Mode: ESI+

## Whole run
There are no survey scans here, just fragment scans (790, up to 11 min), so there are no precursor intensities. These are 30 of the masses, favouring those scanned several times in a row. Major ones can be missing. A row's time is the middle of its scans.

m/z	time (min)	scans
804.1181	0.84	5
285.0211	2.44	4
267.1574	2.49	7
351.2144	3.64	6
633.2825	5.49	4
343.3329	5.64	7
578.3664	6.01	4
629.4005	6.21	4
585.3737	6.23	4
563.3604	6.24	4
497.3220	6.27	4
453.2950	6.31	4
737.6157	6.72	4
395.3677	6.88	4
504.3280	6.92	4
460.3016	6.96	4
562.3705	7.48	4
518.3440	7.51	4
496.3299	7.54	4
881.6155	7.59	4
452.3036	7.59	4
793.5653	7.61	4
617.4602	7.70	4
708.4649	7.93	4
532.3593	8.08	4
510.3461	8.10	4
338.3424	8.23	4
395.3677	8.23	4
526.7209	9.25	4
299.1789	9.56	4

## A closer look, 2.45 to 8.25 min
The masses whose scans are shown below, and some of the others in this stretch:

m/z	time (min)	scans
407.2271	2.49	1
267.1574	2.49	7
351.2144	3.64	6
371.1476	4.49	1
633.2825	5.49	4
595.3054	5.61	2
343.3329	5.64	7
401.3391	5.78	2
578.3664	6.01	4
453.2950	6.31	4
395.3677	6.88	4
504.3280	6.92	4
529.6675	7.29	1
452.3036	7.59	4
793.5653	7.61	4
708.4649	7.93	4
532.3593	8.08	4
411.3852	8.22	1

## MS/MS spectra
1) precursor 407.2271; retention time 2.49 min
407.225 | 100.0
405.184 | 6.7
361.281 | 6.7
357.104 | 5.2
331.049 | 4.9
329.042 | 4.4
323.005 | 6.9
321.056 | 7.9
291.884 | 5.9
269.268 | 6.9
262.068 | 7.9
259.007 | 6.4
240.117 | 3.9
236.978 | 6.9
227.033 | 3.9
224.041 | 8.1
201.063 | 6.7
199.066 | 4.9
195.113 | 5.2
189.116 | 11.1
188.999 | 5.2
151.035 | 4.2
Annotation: Best ion formula, uncertain: C17H36NaO9+. This ion alone may not settle the call.

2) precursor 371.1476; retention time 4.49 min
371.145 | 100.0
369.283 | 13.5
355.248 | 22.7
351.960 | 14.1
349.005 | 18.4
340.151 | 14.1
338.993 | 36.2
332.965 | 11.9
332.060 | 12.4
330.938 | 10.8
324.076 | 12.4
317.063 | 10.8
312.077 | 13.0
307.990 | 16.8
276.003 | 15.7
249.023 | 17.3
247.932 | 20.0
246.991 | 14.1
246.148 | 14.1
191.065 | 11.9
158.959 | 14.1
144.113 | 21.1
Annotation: Best ion formula, uncertain: C19H24NaO6+. A better scan would help confirm this. Some main peaks are unassigned, so the spectrum may be mixed.

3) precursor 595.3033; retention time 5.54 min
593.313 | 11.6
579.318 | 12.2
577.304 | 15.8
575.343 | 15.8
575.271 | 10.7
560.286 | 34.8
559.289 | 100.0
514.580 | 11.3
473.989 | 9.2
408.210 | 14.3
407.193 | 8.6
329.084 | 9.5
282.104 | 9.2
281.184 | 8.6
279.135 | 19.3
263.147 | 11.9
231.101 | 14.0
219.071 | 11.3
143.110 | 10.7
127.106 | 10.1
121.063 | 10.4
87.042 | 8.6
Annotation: Best ion formula, uncertain: C38H43O6+. A better scan would help confirm this.

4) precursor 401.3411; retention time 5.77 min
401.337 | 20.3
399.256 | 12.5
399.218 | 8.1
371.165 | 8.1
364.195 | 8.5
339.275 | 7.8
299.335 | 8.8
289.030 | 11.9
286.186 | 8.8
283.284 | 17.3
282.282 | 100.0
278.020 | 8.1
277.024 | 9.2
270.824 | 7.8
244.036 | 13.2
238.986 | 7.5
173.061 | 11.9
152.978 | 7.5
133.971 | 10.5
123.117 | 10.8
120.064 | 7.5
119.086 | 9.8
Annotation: Best ion formula, uncertain: C27H45O2+. Some main peaks are unassigned, so the spectrum may be mixed.

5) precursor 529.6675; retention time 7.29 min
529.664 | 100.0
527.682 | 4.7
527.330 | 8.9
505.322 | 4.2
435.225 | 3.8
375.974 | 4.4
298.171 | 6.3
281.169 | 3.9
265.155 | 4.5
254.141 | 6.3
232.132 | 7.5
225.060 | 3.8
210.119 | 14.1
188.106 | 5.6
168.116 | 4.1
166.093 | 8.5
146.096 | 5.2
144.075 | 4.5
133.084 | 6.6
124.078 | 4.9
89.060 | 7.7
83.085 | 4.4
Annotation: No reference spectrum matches. No formula scored well. Fragments with one fitting formula: 146.096 C10H12N+, 89.060 C4H9O2+, 83.085 C6H11+. Commonly read as 89.060 (polyethylene glycol unit), though other structures fit.

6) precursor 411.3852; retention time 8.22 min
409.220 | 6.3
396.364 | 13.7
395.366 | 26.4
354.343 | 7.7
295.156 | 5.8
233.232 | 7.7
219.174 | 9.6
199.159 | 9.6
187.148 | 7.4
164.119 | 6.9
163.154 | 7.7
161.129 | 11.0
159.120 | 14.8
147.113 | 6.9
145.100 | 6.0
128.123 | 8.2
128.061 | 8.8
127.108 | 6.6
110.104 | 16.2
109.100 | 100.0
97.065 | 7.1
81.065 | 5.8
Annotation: Best ion formula, uncertain: C26H51O3+. A better scan would help confirm this. (p = 0.90).
Possible structures for C26H50O3 [M+H]+ (probability):
- 4-(oxolan-2-yl)butan-2-yl octadecanoate, CCCCCCCCCCCCCCCCCC(=O)OC(C)CCC1CCCO1 (11%)
- 6-(oxiran-2-yl)hexyl octadecanoate, CCCCCCCCCCCCCCCCCC(=O)OCCCCCCC1CO1 (8%)
- octyl (Z,12R)-12-hydroxyoctadec-9-enoate, CCCCCCCCOC(=O)CCCCCCCC=CCC(O)CCCCCC (4%)
- something else (77%)
Peak assignments:
- m/z 219.174 C15H23O+
- m/z 187.148 C14H19+
- m/z 109.100 C8H13+
- m/z 97.065 C6H9O+

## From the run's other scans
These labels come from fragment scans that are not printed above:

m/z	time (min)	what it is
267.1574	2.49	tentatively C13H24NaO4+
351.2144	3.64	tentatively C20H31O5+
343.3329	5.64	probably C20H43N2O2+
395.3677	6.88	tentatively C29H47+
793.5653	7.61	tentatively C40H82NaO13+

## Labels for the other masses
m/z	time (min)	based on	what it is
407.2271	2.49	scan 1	tentatively C17H36NaO9+
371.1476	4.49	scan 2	tentatively C19H24NaO6+ (the spectrum may be mixed)
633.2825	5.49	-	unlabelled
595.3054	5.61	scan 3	tentatively C38H43O6+
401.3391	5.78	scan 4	tentatively C27H45O2+ (the spectrum may be mixed)
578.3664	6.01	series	probably an ethoxylated polymer, one of a series with steps of C2H4O
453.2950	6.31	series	probably an ethoxylated polymer, one of a series with steps of C2H4O
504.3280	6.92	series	probably an ethoxylated polymer, one of a series with steps of C2H4O
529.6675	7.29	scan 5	unlabelled
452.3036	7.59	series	probably an ethoxylated polymer, one of a series with steps of C2H4O
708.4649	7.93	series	probably an ethoxylated polymer, one of a series with steps of C2H4O
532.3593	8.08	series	probably an ethoxylated polymer, one of a series with steps of C2H4O
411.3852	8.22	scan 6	tentatively C26H51O3+